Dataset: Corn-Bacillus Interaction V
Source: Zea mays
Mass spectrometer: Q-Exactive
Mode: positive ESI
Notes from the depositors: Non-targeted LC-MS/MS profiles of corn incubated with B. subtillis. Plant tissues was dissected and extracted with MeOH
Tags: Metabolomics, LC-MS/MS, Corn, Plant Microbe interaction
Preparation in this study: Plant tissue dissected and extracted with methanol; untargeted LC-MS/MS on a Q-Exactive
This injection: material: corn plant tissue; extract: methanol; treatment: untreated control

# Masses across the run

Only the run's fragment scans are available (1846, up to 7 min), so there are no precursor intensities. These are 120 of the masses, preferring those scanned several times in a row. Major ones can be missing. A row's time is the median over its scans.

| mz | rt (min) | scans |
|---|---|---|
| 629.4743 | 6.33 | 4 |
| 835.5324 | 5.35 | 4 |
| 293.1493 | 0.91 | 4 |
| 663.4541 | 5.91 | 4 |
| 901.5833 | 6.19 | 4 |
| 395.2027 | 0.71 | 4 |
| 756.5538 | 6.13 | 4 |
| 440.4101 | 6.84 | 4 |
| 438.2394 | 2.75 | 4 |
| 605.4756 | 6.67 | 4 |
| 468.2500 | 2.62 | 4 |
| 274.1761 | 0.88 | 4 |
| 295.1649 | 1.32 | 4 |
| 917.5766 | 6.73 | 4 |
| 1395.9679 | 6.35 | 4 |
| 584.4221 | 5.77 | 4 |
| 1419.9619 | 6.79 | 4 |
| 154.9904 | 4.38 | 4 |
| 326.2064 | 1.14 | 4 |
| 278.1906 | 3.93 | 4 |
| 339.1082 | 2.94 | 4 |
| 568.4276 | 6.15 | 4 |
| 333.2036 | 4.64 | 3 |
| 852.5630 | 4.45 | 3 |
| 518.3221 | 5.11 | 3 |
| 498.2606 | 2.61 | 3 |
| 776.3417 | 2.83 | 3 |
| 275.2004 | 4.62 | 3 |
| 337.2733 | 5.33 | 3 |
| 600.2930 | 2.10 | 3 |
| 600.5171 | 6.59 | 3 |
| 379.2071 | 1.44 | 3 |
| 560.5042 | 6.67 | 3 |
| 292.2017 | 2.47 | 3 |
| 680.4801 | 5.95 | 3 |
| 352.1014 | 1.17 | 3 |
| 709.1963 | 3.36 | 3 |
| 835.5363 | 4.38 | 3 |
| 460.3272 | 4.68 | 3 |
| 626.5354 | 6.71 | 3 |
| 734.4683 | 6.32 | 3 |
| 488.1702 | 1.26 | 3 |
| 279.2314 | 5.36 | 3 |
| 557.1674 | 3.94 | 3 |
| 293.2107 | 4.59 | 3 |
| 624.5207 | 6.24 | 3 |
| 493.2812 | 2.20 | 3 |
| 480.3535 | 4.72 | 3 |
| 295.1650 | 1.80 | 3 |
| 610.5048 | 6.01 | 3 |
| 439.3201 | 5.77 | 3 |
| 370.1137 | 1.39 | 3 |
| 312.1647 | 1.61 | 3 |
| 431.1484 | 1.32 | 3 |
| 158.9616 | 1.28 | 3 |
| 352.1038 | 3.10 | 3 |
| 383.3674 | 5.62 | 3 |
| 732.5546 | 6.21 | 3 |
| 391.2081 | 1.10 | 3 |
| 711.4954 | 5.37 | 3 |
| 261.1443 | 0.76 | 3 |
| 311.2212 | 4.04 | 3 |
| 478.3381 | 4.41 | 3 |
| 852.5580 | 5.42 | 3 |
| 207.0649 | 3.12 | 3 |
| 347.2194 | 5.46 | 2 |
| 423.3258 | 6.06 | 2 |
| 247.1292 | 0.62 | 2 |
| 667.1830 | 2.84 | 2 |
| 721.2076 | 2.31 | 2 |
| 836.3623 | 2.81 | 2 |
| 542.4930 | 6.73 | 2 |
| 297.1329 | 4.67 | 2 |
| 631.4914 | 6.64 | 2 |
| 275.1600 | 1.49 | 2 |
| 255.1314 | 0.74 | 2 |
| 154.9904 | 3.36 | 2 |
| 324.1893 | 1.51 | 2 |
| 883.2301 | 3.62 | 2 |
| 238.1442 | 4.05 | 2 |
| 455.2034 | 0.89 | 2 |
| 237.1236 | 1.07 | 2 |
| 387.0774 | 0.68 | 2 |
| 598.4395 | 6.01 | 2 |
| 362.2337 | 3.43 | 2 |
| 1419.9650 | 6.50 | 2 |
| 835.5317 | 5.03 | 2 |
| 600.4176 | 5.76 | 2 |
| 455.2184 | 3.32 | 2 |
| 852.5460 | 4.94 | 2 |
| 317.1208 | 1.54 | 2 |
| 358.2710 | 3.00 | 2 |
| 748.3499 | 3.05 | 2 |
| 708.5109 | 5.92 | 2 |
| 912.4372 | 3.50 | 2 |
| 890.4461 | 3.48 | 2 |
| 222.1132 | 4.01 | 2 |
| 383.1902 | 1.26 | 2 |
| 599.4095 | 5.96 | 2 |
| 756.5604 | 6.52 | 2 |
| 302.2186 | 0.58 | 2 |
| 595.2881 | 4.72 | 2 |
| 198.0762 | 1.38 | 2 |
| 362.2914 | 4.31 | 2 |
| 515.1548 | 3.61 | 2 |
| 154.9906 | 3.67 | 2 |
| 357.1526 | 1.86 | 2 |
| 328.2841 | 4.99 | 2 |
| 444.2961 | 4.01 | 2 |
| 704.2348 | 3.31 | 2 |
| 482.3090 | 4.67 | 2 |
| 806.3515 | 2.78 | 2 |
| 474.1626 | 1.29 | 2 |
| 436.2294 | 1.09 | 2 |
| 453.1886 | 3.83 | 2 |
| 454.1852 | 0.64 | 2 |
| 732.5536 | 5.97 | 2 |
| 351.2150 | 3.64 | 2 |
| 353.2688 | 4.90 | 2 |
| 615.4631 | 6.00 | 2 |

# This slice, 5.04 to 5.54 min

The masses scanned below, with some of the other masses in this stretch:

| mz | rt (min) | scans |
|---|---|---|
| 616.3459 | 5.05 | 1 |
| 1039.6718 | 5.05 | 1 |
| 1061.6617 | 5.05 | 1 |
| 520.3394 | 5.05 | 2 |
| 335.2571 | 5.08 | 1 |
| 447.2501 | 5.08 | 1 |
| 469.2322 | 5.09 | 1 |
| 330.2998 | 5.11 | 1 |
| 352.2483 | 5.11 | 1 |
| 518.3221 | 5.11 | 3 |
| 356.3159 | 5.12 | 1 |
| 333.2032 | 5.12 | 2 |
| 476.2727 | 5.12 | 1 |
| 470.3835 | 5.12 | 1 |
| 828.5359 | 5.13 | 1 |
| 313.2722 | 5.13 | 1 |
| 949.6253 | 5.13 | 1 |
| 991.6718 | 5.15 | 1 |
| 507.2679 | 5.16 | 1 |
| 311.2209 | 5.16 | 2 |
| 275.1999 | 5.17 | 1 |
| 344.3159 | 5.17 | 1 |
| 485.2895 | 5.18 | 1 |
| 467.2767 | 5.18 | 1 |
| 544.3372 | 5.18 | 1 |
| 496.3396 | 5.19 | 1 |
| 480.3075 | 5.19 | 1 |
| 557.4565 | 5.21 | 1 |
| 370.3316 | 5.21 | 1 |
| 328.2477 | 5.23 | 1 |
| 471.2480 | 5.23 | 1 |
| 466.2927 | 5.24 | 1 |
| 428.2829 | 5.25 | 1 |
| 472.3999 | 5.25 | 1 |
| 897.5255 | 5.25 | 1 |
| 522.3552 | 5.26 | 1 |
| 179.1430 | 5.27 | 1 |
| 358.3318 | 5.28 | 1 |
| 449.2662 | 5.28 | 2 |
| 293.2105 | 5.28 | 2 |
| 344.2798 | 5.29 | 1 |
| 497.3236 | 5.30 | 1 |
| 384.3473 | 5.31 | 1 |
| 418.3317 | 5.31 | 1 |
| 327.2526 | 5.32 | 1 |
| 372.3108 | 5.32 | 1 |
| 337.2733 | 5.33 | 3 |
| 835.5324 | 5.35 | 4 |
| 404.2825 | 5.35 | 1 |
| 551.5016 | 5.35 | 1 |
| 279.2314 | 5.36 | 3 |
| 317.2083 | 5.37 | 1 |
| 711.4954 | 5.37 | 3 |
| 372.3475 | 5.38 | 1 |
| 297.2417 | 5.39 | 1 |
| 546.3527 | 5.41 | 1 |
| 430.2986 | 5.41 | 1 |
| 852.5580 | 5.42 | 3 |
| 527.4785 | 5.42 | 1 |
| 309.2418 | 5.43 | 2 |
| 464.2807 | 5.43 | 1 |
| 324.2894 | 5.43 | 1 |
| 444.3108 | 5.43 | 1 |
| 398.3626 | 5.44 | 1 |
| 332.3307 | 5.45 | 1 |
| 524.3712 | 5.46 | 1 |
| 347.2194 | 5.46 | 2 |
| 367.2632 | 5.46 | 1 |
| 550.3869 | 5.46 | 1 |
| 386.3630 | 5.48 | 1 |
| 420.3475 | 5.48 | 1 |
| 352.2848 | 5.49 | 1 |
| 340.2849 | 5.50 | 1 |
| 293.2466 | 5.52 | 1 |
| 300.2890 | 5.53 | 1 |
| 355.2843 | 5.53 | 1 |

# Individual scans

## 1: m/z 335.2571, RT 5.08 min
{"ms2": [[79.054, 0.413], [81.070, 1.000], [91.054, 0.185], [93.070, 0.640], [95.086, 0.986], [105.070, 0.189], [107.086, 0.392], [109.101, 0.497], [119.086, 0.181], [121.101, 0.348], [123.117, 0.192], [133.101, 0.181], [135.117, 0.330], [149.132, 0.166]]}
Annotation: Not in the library, but it fragments like FA 20:3 offset by +27.9949 = +CO. Likely C21H34O3, observed as [M+H]+. The link is tentative.
Fragment ions:
- 79.054 C6H7+
- 81.070 C6H9+
- 91.054 C7H7+
- 93.070 C7H9+
- 95.086 C7H11+
- 105.070 C8H9+
- 107.086 C8H11+
- 109.101 C8H13+
- 119.086 C9H11+
- 121.101 C9H13+
- 123.117 C9H15+
- 133.101 C10H13+
- 135.117 C10H15+
- 149.132 C11H17+

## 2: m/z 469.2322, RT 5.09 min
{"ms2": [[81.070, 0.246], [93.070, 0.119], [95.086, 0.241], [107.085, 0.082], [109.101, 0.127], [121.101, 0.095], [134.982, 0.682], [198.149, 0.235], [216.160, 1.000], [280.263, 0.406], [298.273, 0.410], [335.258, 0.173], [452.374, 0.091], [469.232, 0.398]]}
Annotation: The ion is C22H39NaO7P+. A better scan would help confirm this.

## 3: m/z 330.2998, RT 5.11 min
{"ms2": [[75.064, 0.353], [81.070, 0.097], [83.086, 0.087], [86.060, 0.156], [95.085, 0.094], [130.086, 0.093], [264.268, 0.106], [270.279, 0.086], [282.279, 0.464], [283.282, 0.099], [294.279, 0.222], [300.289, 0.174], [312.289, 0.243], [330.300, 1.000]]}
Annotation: The ion is C19H40NO3+. Estimated probability 0.99.
Fragment ions:
- 81.070 C6H9+
- 83.086 C6H11+
- 86.060 C4H8NO+
- 95.085 C7H11+
- 130.086 C6H12NO2+
- 264.268 C18H34N+
- 270.279 C17H36NO+ loss of C2H4O2
- 282.279 C18H36NO+ loss of CH4O2
- 294.279 C19H36NO+ loss of 2 H2O
- 300.289 C18H38NO2+ loss of CH2O
- 312.289 C19H38NO2+ loss of H2O
- 330.300 precursor

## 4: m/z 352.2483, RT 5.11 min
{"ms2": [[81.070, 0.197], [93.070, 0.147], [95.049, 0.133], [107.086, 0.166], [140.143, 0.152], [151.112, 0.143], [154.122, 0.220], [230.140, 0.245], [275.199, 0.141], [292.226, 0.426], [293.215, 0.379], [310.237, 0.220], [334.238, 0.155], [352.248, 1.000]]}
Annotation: The ion is C20H34NO4+. Estimated probability 1.00.
Fragment ions:
- 81.070 C6H9+
- 93.070 C7H9+
- 95.049 C6H7O+
- 107.086 C8H11+
- 140.143 C9H18N+
- 151.112 C10H15O+
- 154.122 C9H16NO+
- 230.140 C11H20NO4+
- 275.199 C18H27O2+ loss of C2H7NO2
- 292.226 C18H30NO2+ loss of C2H4O2
- 310.237 C18H32NO3+ loss of C2H2O
- 334.238 C20H32NO3+ loss of H2O
- 352.248 precursor

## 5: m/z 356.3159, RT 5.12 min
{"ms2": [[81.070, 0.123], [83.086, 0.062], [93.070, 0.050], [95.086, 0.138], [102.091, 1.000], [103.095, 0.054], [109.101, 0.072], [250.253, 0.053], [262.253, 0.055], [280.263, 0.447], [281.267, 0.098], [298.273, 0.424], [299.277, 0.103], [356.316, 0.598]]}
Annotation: Ion formula probably C21H42NO3+. Estimated probability 0.88.
Fragment ions:
- 81.070 C6H9+
- 83.086 C6H11+
- 93.070 C7H9+
- 95.086 C7H11+
- 102.091 C5H12NO+
- 109.101 C8H13+
- 250.253 C17H32N+
- 262.253 C18H32N+
- 280.263 C18H34NO+ loss of C3H8O2
- 298.273 C18H36NO2+ loss of C3H6O
- 356.316 precursor

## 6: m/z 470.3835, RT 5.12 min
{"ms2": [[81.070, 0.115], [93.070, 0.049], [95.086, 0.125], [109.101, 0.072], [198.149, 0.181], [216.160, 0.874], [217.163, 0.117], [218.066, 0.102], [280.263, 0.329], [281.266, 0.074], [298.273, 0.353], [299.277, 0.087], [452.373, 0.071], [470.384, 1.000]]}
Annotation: Ion formula probably C27H52NO5+. Estimated probability 0.78.
Fragment ions:
- 81.070 C6H9+
- 93.070 C7H9+
- 95.086 C7H11+
- 109.101 C8H13+
- 198.149 C11H20NO2+
- 216.160 C11H22NO3+
- 280.263 C18H34NO+
- 298.273 C18H36NO2+
- 452.373 C27H50NO4+ loss of H2O
- 470.384 precursor

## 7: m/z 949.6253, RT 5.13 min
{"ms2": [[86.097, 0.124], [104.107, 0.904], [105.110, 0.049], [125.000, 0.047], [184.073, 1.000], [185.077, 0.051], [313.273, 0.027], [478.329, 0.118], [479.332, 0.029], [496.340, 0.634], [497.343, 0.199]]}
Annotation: Small ions: 104.107 C5H14NO+, 86.097 C5H12N+. Possible markers: 104.107 (choline).

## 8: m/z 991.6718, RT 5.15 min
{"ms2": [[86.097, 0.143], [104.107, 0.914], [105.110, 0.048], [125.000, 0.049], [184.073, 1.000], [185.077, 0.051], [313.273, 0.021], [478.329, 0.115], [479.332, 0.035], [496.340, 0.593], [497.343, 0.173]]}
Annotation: The ion is C48H101N2O14P2+. Estimated probability 0.98.
Fragment ions:
- 86.097 C5H12N+
- 104.107 C5H14NO+
- 125.000 C2H6O4P+
- 184.073 C5H15NO4P+

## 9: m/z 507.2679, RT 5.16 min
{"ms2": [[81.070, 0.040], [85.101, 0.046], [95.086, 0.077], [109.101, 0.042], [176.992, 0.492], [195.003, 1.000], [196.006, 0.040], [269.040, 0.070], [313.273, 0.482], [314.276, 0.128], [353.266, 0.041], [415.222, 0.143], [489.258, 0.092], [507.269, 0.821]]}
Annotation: Lipid LPG 16:0 (C22H45O9P, [M+Na]+); chains and positions are not fixed. Estimated probability 0.93.
Fragment ions:
- 85.101 C6H13+
- 95.086 C7H11+
- 109.101 C8H13+
- 176.992 C3H7NaO5P+
- 195.003 C3H9NaO6P+
- 313.273 C19H37O3+
- 353.266 C19H38NaO4+
- 489.258 C22H43NaO8P+ loss of H2O
- 507.269 precursor

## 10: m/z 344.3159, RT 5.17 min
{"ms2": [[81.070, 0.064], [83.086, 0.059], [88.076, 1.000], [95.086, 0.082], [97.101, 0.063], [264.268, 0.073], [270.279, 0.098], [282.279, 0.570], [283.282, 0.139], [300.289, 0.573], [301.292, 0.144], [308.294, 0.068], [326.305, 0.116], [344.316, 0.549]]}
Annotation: The ion is C20H42NO3+. Estimated probability 0.99.
Fragment ions:
- 81.070 C6H9+
- 83.086 C6H11+
- 88.076 C4H10NO+
- 95.086 C7H11+
- 97.101 C7H13+
- 264.268 C18H34N+
- 270.279 C17H36NO+ loss of C3H6O2
- 282.279 C18H36NO+ loss of C2H6O2
- 300.289 C18H38NO2+ loss of C2H4O
- 308.294 C20H38NO+ loss of 2 H2O
- 326.305 C20H40NO2+ loss of H2O
- 344.316 precursor

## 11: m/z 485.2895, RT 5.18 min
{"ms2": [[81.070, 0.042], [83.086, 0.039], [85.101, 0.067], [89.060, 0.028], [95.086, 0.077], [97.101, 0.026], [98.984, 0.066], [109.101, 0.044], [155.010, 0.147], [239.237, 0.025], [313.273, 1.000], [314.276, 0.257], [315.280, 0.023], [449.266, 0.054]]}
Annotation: Elutes with scan 9, and together they fit one molecule, C22H45O9P, as [M+Na]+ there and [M+H]+ here. C22H45O9P, seen as [M+H]+: LPG 16:0.
Fragment ions:
- 109.101 C8H13+
- 155.010 C3H8O5P+
- 239.237 C16H31O+
- 313.273 C19H37O3+
- 449.266 C22H42O7P+ loss of 2 H2O

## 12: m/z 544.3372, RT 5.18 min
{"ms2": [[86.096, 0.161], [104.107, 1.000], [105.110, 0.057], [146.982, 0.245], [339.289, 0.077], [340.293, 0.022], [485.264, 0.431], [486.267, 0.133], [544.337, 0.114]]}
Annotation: [M+Na]+ of LPC 18:1, C26H52NO7P; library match, given at the level the spectrum supports.
Fragment ions:
- 86.096 C5H12N+
- 104.107 C5H14NO+
- 146.982 C2H5NaO4P+
- 485.264 C23H43NaO7P+ loss of C3H9N
- 544.337 precursor

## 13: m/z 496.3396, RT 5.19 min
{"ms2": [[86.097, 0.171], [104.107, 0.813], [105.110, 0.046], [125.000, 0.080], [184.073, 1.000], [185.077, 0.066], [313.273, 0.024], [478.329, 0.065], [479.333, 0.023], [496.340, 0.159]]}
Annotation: lysophosphatidylcholine; LPC 16:0; C24H50NO7P; [M+H]+.
Fragment ions:
- 86.097 C5H12N+
- 104.107 C5H14NO+
- 125.000 C2H6O4P+
- 184.073 C5H15NO4P+
- 478.329 C24H49NO6P+ loss of H2O
- 496.340 precursor

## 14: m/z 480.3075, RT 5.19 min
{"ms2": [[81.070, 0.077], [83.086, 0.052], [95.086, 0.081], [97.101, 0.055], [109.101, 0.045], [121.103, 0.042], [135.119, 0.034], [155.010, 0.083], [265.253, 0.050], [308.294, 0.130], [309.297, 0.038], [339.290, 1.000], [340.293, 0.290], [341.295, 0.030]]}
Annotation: LPE 18:1, C23H46NO7P, [M+H]+; lysophosphatidylethanolamine by its class-specific fragments.
Fragment ions:
- 81.070 C6H9+
- 83.086 C6H11+
- 95.086 C7H11+
- 97.101 C7H13+
- 109.101 C8H13+
- 155.010 C3H8O5P+
- 265.253 C18H33O+
- 308.294 C20H38NO+
- 339.290 C21H39O3+

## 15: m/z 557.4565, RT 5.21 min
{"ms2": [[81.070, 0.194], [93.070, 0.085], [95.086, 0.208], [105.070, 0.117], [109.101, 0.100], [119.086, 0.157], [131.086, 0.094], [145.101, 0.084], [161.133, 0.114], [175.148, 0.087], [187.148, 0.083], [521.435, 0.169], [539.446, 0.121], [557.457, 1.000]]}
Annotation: Ion formula probably C36H61O4+. Estimated probability 0.70.
Fragment ions:
- 81.070 C6H9+
- 93.070 C7H9+
- 95.086 C7H11+
- 105.070 C8H9+
- 109.101 C8H13+
- 119.086 C9H11+
- 131.086 C10H11+
- 145.101 C11H13+
- 161.133 C12H17+
- 175.148 C13H19+
- 187.148 C14H19+
- 521.435 C36H57O2+ loss of 2 H2O
- 539.446 C36H59O3+ loss of H2O
- 557.457 precursor

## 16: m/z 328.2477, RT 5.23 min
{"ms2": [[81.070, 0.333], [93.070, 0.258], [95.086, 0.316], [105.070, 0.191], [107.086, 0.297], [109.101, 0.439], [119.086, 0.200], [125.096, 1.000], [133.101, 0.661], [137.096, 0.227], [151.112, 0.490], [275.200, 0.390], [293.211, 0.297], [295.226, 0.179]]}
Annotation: Likely formula C18H30O4 ([M+NH4]+, ion C18H34NO4+). Estimated probability 0.97.
Fragment ions:
- 81.070 C6H9+
- 93.070 C7H9+
- 95.086 C7H11+
- 105.070 C8H9+
- 107.086 C8H11+
- 109.101 C8H13+
- 119.086 C9H11+
- 125.096 C8H13O+
- 133.101 C10H13+
- 137.096 C9H13O+
- 151.112 C10H15O+
- 275.200 C18H27O2+ loss of 2 H2O + NH3
- 293.211 C18H29O3+ loss of H2O + NH3

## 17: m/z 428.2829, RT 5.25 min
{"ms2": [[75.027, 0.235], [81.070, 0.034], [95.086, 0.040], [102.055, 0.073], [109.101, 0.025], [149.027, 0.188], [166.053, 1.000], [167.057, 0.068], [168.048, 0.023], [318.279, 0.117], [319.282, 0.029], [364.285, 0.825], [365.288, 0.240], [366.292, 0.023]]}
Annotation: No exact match. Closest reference: FA 18:2 amide of methionine ([M+H]+ 412.2880), shifted by +15.9949 (+O). So [M+H]+ of C23H41NO4S. The formula is firmer than the structure.
Fragment ions:
- 81.070 C6H9+
- 95.086 C7H11+
- 102.055 C4H8NO2+
- 109.101 C8H13+
- 149.027 C5H9O3S+
- 166.053 C5H12NO3S+
- 168.048 C8H10NOS+
- 318.279 C21H36NO+
- 364.285 C22H38NO3+ loss of CH4OS

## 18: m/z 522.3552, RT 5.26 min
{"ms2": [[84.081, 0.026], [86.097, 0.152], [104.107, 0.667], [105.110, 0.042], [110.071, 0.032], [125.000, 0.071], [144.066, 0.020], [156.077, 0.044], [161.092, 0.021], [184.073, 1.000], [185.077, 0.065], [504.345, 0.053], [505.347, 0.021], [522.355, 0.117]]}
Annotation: Comes out with scan 12, and the two masses fit one molecule, C26H52NO7P, as [M+Na]+ there and [M+H]+ here. Fragments are those of a lysophosphatidylcholine. Mass fits LPC 18:1, C26H52NO7P, as [M+H]+.
Fragment ions:
- 86.097 C5H12N+
- 104.107 C5H14NO+
- 125.000 C2H6O4P+
- 184.073 C5H15NO4P+
- 504.345 C26H51NO6P+ loss of H2O
- 522.355 precursor

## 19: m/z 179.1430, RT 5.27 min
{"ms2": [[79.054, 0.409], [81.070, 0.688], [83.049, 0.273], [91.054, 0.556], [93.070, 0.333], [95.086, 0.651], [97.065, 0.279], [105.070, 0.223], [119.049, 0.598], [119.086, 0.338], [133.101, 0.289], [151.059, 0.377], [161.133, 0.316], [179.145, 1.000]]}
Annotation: Neutral losses: H2O to 161.133, C2H6O to 133.101. Small ions: 161.133 C12H17+, 133.101 C10H13+, 119.086 C9H11+, 105.070 C8H9+, 95.086 C7H11+, 93.070 C7H9+, 91.054 C7H7+, 81.070 C6H9+, 79.054 C6H7+. Possible markers: 91.054 (benzyl or tropylium).

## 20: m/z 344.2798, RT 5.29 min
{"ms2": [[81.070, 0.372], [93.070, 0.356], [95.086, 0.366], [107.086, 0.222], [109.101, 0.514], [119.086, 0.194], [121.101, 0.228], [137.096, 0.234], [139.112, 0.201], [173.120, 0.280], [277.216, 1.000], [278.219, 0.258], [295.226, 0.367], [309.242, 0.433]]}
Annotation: The ion is C19H38NO4+. Estimated probability 1.00.
Fragment ions:
- 81.070 C6H9+
- 93.070 C7H9+
- 95.086 C7H11+
- 107.086 C8H11+
- 109.101 C8H13+
- 119.086 C9H11+
- 121.101 C9H13+
- 137.096 C9H13O+
- 139.112 C9H15O+
- 173.120 C12H15N+•
- 277.216 C18H29O2+
- 295.226 C18H31O3+
- 309.242 C19H33O3+ loss of H2O + NH3

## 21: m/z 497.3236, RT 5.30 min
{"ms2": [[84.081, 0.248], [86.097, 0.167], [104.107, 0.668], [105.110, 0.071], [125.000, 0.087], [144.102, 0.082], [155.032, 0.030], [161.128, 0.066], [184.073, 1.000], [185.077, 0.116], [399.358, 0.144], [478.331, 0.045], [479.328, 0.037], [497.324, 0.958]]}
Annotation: Small ions: 104.107 C5H14NO+, 86.097 C5H12N+, 84.081 C5H10N+. Possible markers: 104.107 (choline), 84.081 (lysine or pipecolate immonium).

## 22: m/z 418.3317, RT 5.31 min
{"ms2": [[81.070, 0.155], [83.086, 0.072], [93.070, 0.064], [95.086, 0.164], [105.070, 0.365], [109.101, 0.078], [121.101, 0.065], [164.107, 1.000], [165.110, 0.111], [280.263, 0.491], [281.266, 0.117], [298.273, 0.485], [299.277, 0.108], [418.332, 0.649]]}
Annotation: The ion is C26H44NO3+. Estimated probability 0.99.
Fragment ions:
- 81.070 C6H9+
- 83.086 C6H11+
- 93.070 C7H9+
- 95.086 C7H11+
- 105.070 C8H9+
- 109.101 C8H13+
- 121.101 C9H13+
- 164.107 C10H14NO+
- 280.263 C18H34NO+
- 298.273 C18H36NO2+
- 418.332 precursor

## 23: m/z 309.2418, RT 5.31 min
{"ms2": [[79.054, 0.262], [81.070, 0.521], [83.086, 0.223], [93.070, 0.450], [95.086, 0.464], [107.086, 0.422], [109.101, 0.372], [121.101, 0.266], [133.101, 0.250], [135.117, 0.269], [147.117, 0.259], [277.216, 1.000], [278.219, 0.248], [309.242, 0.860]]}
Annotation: The ion is C19H33O3+. Estimated probability 1.00. Likely class: Fatty Acyls.
Fragment ions:
- 79.054 C6H7+
- 81.070 C6H9+
- 83.086 C6H11+
- 93.070 C7H9+
- 95.086 C7H11+
- 107.086 C8H11+
- 109.101 C8H13+
- 121.101 C9H13+
- 133.101 C10H13+
- 135.117 C10H15+
- 147.117 C11H15+
- 277.216 C18H29O2+ loss of CH4O
- 309.242 precursor

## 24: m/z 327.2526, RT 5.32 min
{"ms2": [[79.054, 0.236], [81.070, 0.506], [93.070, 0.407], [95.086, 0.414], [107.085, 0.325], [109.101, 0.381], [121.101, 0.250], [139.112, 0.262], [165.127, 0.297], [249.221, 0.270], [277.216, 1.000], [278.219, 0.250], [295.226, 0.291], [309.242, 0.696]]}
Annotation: Likely formula C19H34O4 ([M+H]+, ion C19H35O4+). Estimated probability 0.91.
Fragment ions:
- 79.054 C6H7+
- 81.070 C6H9+
- 93.070 C7H9+
- 95.086 C7H11+
- 107.085 C8H11+
- 109.101 C8H13+
- 121.101 C9H13+
- 139.112 C9H15O+
- 165.127 C11H17O+
- 249.221 C17H29O+ loss of C2H6O3
- 277.216 C18H29O2+
- 295.226 C18H31O3+ loss of CH4O
- 309.242 C19H33O3+ loss of H2O

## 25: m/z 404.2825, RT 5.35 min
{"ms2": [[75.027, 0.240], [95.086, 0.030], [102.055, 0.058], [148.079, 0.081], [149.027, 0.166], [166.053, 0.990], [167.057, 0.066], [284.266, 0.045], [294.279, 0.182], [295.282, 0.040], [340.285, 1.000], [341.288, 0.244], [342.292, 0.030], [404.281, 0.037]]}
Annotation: Likely formula C21H41NO4S ([M+H]+, ion C21H42NO4S+). Estimated probability 0.98.
Fragment ions:
- 75.027 C3H7S+
- 102.055 C4H8NO2+
- 148.079 C6H14NOS+
- 149.027 C5H9O3S+
- 166.053 C5H12NO3S+
- 294.279 C19H36NO+
- 340.285 C20H38NO3+ loss of CH4OS
- 404.281 precursor
Ranked candidates for C21H41NO4S [M+H]+:
- 2-(hexadecanoylamino)-4-methylsulfinylbutanoic acid, CCCCCCCCCCCCCCCC(=O)NC(CCS(C)=O)C(=O)O (in silico) (14%)
- none of these (86%)

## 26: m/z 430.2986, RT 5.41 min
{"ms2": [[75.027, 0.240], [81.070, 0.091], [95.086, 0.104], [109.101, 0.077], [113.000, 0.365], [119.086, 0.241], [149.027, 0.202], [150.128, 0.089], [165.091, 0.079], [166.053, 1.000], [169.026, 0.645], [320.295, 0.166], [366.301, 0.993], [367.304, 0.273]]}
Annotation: Likely formula C23H43NO4S ([M+H]+, ion C23H44NO4S+). Estimated probability 0.91.
Fragment ions:
- 75.027 C3H7S+
- 81.070 C6H9+
- 95.086 C7H11+
- 109.101 C8H13+
- 119.086 C9H11+
- 149.027 C5H9O3S+
- 150.128 C10H16N+
- 165.091 C10H13O2+
- 166.053 C5H12NO3S+
- 320.295 C21H38NO+
- 366.301 C22H40NO3+ loss of CH4OS

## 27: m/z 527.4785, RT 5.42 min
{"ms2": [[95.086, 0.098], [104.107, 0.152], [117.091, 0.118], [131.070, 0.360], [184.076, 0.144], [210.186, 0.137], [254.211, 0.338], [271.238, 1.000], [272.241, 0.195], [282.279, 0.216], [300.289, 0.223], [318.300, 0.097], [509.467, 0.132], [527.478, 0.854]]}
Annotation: The ion is C31H63N2O4+. Estimated probability 0.92.
Fragment ions:
- 95.086 C7H11+
- 104.107 C5H14NO+
- 117.091 C6H13O2+
- 131.070 C6H11O3+
- 210.186 C13H24NO+
- 254.211 C15H28NO2+
- 271.238 C15H31N2O2+
- 282.279 C18H36NO+
- 300.289 C18H38NO2+
- 318.300 C18H40NO3+
- 509.467 C31H61N2O3+ loss of H2O
- 527.478 precursor

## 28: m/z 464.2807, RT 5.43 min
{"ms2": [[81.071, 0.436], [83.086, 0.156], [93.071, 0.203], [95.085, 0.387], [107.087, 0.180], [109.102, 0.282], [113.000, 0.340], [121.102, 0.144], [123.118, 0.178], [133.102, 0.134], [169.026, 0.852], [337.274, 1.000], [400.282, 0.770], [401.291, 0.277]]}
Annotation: Small ions: 133.102 C10H13+, 121.102 C9H13+, 107.087 C8H11+, 95.085 C7H11+, 93.071 C7H9+, 83.086 C6H11+, 81.071 C6H9+.

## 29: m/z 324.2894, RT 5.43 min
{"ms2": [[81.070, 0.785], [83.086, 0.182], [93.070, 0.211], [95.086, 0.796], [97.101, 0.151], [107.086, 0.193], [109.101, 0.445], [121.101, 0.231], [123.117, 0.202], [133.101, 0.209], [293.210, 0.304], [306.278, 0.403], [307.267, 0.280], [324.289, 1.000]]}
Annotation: The ion is C20H38NO2+. Estimated probability 1.00.
Fragment ions:
- 81.070 C6H9+
- 83.086 C6H11+
- 93.070 C7H9+
- 95.086 C7H11+
- 97.101 C7H13+
- 107.086 C8H11+
- 109.101 C8H13+
- 121.101 C9H13+
- 123.117 C9H15+
- 133.101 C10H13+
- 306.278 C20H36NO+ loss of H2O
- 324.289 precursor

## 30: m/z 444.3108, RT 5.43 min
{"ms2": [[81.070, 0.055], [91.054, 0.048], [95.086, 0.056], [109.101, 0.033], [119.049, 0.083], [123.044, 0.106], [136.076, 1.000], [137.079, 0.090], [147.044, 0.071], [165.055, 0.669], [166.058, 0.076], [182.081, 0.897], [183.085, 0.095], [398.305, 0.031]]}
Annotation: C27H41NO4, seen as [M+H]+: FA 18:2 amide of tyrosine.
Fragment ions:
- 81.070 C6H9+
- 91.054 C7H7+
- 95.086 C7H11+
- 109.101 C8H13+
- 119.049 C8H7O+
- 123.044 C7H7O2+
- 136.076 C8H10NO+
- 147.044 C9H7O2+
- 165.055 C9H9O3+
- 182.081 C9H12NO3+

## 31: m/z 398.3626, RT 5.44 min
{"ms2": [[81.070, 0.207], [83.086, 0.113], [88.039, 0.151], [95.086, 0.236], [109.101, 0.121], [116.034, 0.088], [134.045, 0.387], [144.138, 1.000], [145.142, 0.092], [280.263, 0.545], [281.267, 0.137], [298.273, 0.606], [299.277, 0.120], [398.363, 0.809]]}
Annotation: Probably Cer 24:1;O2, C24H47NO3, as [M+H]+. Estimated probability 0.77.
Fragment ions:
- 81.070 C6H9+
- 83.086 C6H11+
- 88.039 C3H6NO2+
- 95.086 C7H11+
- 109.101 C8H13+
- 116.034 C4H6NO3+
- 144.138 C8H18NO+
- 280.263 C18H34NO+
- 298.273 C18H36NO2+
- 398.363 precursor

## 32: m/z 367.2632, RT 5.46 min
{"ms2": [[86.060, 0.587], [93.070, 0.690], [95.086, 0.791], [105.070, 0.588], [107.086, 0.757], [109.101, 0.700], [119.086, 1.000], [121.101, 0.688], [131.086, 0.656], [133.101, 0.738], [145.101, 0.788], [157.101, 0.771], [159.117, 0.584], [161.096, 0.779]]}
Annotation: The ion is C25H35O2+. Estimated probability 0.99.
Fragment ions:
- 93.070 C7H9+
- 95.086 C7H11+
- 105.070 C8H9+
- 107.086 C8H11+
- 109.101 C8H13+
- 119.086 C9H11+
- 121.101 C9H13+
- 131.086 C10H11+
- 133.101 C10H13+
- 145.101 C11H13+
- 157.101 C12H13+
- 159.117 C12H15+
- 161.096 C11H13O+
Ranked candidates:
- CC(C=O)=CC=CC=C(C)C=CC=C(C)C=CC1C(C)=CC(O)CC1(C)C as [M+H]+ (19%)
- CC(C=O)=CC=CC=C(C)C=CC=C(C)C=CC1(O)C(C)(C)CCCC1(C)O as [M+H-H2O]+ (8%)
- none of these (73%)

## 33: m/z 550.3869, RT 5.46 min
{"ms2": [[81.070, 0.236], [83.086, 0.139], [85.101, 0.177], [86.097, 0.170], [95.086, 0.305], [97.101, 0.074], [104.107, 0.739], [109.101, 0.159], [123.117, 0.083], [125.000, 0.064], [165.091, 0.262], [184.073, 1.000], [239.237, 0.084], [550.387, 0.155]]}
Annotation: Lipid: LPC 20:1 (C28H56NO7P, [M+H]+). Double-bond position and branching are not determined.
Fragment ions:
- 81.070 C6H9+
- 83.086 C6H11+
- 85.101 C6H13+
- 86.097 C5H12N+
- 95.086 C7H11+
- 97.101 C7H13+
- 104.107 C5H14NO+
- 109.101 C8H13+
- 123.117 C9H15+
- 125.000 C2H6O4P+
- 165.091 C10H13O2+
- 184.073 C5H15NO4P+
- 239.237 C16H31O+
- 550.387 precursor

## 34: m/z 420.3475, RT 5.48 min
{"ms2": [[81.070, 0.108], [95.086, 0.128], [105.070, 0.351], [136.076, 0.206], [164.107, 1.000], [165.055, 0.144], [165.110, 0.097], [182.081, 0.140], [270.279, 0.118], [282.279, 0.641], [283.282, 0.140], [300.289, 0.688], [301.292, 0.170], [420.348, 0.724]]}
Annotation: Elutes with scan 31, and together they fit one molecule, C24H47NO3, as [M+H]+ there and [M+Na]+ here. Going by this scan only: Likely formula C26H45NO3 ([M+H]+, ion C26H46NO3+). Estimated probability 0.73.
Fragment ions:
- 81.070 C6H9+
- 95.086 C7H11+
- 105.070 C8H9+
- 136.076 C8H10NO+
- 164.107 C10H14NO+
- 165.055 C9H9O3+
- 182.081 C9H12NO3+
- 270.279 C17H36NO+
- 282.279 C18H36NO+
- 300.289 C18H38NO2+
- 420.348 precursor

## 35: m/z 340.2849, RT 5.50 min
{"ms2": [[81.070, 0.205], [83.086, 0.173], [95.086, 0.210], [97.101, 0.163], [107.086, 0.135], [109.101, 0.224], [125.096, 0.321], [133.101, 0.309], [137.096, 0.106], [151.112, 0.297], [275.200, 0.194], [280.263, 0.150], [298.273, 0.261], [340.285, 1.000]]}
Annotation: Likely formula C20H37NO3 ([M+H]+, ion C20H38NO3+). Estimated probability 0.76.
Fragment ions:
- 81.070 C6H9+
- 83.086 C6H11+
- 95.086 C7H11+
- 97.101 C7H13+
- 107.086 C8H11+
- 109.101 C8H13+
- 125.096 C8H13O+
- 133.101 C10H13+
- 137.096 C9H13O+
- 151.112 C10H15O+
- 280.263 C18H34NO+ loss of C2H4O2
- 298.273 C18H36NO2+ loss of C2H2O
- 340.285 precursor

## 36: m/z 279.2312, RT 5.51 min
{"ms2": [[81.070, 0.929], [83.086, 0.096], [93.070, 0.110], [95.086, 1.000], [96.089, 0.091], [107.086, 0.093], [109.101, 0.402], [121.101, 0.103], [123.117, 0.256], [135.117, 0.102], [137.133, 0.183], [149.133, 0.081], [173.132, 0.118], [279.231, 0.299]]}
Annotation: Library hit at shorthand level: FA 18:3 | C18H30O2 | [M+H]+. Double-bond position and branching are not determined.
Fragment ions:
- 81.070 C6H9+
- 83.086 C6H11+
- 93.070 C7H9+
- 95.086 C7H11+
- 107.086 C8H11+
- 109.101 C8H13+
- 121.101 C9H13+
- 123.117 C9H15+
- 135.117 C10H15+
- 137.133 C10H17+
- 149.133 C11H17+
- 279.231 precursor

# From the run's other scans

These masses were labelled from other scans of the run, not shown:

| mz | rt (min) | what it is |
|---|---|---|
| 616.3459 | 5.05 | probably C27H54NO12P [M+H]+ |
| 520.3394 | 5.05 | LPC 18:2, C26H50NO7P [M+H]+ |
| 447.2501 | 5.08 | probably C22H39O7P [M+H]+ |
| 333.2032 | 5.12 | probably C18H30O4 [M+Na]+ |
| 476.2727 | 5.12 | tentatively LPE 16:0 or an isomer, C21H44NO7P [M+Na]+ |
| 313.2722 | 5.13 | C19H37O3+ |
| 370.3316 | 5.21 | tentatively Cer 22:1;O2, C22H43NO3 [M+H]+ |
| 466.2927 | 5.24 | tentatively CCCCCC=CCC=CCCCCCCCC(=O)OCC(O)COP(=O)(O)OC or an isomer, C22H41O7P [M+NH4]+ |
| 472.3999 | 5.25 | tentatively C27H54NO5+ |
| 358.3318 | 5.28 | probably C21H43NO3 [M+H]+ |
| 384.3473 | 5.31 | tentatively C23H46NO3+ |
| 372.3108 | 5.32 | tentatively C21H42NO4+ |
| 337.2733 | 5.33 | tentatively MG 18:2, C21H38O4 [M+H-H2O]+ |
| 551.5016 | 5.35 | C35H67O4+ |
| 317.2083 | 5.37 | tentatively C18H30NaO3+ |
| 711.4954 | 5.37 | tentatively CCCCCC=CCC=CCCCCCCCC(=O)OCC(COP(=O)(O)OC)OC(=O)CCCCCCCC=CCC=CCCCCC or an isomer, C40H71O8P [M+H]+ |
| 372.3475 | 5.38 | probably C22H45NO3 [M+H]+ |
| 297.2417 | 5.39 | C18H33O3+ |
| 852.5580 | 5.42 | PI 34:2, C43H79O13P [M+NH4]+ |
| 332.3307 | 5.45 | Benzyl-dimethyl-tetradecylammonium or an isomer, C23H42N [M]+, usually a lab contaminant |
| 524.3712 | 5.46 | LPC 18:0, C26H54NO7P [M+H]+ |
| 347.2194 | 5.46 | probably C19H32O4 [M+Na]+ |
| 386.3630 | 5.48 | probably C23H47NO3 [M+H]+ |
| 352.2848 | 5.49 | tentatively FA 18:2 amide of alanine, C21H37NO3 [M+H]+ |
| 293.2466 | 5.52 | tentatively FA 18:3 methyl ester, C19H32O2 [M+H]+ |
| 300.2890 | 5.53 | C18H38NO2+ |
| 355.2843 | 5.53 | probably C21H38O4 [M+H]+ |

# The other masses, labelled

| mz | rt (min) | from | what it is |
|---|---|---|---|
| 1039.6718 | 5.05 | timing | probably [2M+H]+ of the molecule that gives 520.3394 (LPC 18:2) |
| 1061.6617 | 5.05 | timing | probably [2M+Na]+ of the molecule that gives 520.3394 (LPC 18:2) |
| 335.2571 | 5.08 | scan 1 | probably C21H34O3 [M+H]+ |
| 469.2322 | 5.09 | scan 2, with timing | probably [M+Na]+ of the molecule that gives 447.2501 (C22H39O7P) |
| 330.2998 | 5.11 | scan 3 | C19H40NO3+ |
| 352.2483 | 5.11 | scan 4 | C20H34NO4+ |
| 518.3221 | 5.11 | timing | probably [M+Na]+ of the molecule that gives 496.3396 (LPC 16:0) |
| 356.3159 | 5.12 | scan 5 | tentatively C21H42NO3+ |
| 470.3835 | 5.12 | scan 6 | tentatively C27H52NO5+ |
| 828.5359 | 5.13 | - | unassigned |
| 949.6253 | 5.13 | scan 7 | unassigned |
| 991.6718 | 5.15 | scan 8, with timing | probably [2M+H]+ of the molecule that gives 496.3396 (LPC 16:0) |
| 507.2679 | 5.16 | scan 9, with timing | probably [M+Na]+ of the molecule that gives 485.2895 (putatively LPG 16:0) |
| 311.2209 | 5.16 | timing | probably [M+H]+ of the molecule that gives 328.2477 (C18H30O4) |
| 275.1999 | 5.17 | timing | probably [M+H-2H2O]+ of the molecule that gives 328.2477 (C18H30O4) |
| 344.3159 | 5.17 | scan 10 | C20H42NO3+ |
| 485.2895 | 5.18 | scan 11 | putatively LPG 16:0, C22H45O9P [M+H]+ |
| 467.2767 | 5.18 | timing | probably [M+H-H2O]+ of the molecule that gives 485.2895 (putatively LPG 16:0) |
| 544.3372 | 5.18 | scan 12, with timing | probably [M+Na]+ of the molecule that gives 522.3552 (LPC 18:1) |
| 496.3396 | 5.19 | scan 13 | LPC 16:0, C24H50NO7P [M+H]+ |
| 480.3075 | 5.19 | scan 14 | LPE 18:1, C23H46NO7P [M+H]+ |
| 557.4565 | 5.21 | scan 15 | tentatively C36H61O4+ |
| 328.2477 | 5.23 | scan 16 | probably C18H30O4 [M+NH4]+ |
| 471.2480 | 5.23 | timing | probably [M+Na]+ of the molecule that gives 466.2927 (tentatively CCCCCC=CCC=CCCCCCCCC(=O)OCC(O)COP(=O)(O)OC or an isomer) |
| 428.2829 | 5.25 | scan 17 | probably C23H41NO4S [M+H]+ |
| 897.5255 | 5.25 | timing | probably [2M+H]+ of the molecule that gives 466.2927 (tentatively CCCCCC=CCC=CCCCCCCCC(=O)OCC(O)COP(=O)(O)OC or an isomer) |
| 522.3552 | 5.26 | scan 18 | LPC 18:1, C26H52NO7P [M+H]+ |
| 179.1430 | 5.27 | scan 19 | unassigned |
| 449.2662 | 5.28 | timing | probably [M+H]+ of the molecule that gives 466.2927 (tentatively CCCCCC=CCC=CCCCCCCCC(=O)OCC(O)COP(=O)(O)OC or an isomer) |
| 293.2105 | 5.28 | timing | probably [M+H-H2O]+ of the molecule that gives 328.2477 (C18H30O4) |
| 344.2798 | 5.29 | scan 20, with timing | probably [M+NH4]+ of the molecule that gives 327.2526 (C19H34O4) |
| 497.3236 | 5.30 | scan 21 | unassigned |
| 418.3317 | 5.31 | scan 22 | C26H44NO3+ |
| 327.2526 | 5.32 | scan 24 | probably C19H34O4 [M+H]+ |
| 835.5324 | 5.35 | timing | probably [M+H]+ of the molecule that gives 852.5580 (PI 34:2) |
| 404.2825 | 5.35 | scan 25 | probably C21H41NO4S [M+H]+ |
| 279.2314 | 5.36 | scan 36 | putatively FA 18:3, C18H30O2 [M+H]+ |
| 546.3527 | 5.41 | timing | probably [M+Na]+ of the molecule that gives 524.3712 (LPC 18:0) |
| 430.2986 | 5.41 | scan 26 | probably C23H43NO4S [M+H]+ |
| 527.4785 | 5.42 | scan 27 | C31H63N2O4+ |
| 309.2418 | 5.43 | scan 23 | C19H33O3+ |
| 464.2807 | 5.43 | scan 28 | unassigned |
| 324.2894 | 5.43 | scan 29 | C20H38NO2+ |
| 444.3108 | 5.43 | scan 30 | putatively FA 18:2 amide of tyrosine, C27H41NO4 [M+H]+ |
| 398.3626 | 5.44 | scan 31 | likely Cer 24:1;O2, C24H47NO3 [M+H]+ |
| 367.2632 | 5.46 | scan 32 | C25H35O2+ |
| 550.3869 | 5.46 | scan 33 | LPC 20:1, C28H56NO7P [M+H]+ |
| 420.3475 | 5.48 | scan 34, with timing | probably C26H45NO3 [M+H]+, though it may just be [M+Na]+ of the molecule that gives 398.3626 (likely Cer 24:1;O2) |
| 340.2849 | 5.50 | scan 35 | probably C20H37NO3 [M+H]+ |

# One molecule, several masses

- At 5.05 min, 3 masses probably come from one molecule, LPC 18:2 (C26H50NO7P): 520.3394 [M+H]+, 1039.6718 [2M+H]+ and 1061.6617 [2M+Na]+.
- At 5.08 min, 2 masses probably come from one molecule, C22H39O7P: 447.2501 [M+H]+ and 469.2322 [M+Na]+.
- At 5.18 min, 3 masses probably come from one molecule, putatively LPG 16:0 (C22H45O9P): 485.2895 [M+H]+, 507.2679 [M+Na]+ and 467.2767 [M+H-H2O]+.
- At 5.19 min, 3 masses probably come from one molecule, LPC 16:0 (C24H50NO7P): 496.3396 [M+H]+, 518.3221 [M+Na]+ and 991.6718 [2M+H]+.
- At 5.23 min, 4 masses probably come from one molecule, C18H30O4: 328.2477 [M+NH4]+, 311.2209 [M+H]+, 293.2105 [M+H-H2O]+ and 275.1999 [M+H-2H2O]+.
- At 5.24 min, 4 masses probably come from one molecule, tentatively CCCCCC=CCC=CCCCCCCCC(=O)OCC(O)COP(=O)(O)OC or an isomer (C22H41O7P): 466.2927 [M+NH4]+, 449.2662 [M+H]+, 471.2480 [M+Na]+ and 897.5255 [2M+H]+.
- At 5.26 min, 2 masses probably come from one molecule, LPC 18:1 (C26H52NO7P): 522.3552 [M+H]+ and 544.3372 [M+Na]+.
- At 5.32 min, 2 masses probably come from one molecule, C19H34O4: 327.2526 [M+H]+ and 344.2798 [M+NH4]+.
- At 5.42 min, 2 masses probably come from one molecule, PI 34:2 (C43H79O13P): 852.5580 [M+NH4]+ and 835.5324 [M+H]+.
- At 5.46 min, 2 masses probably come from one molecule, LPC 18:0 (C26H54NO7P): 524.3712 [M+H]+ and 546.3527 [M+Na]+.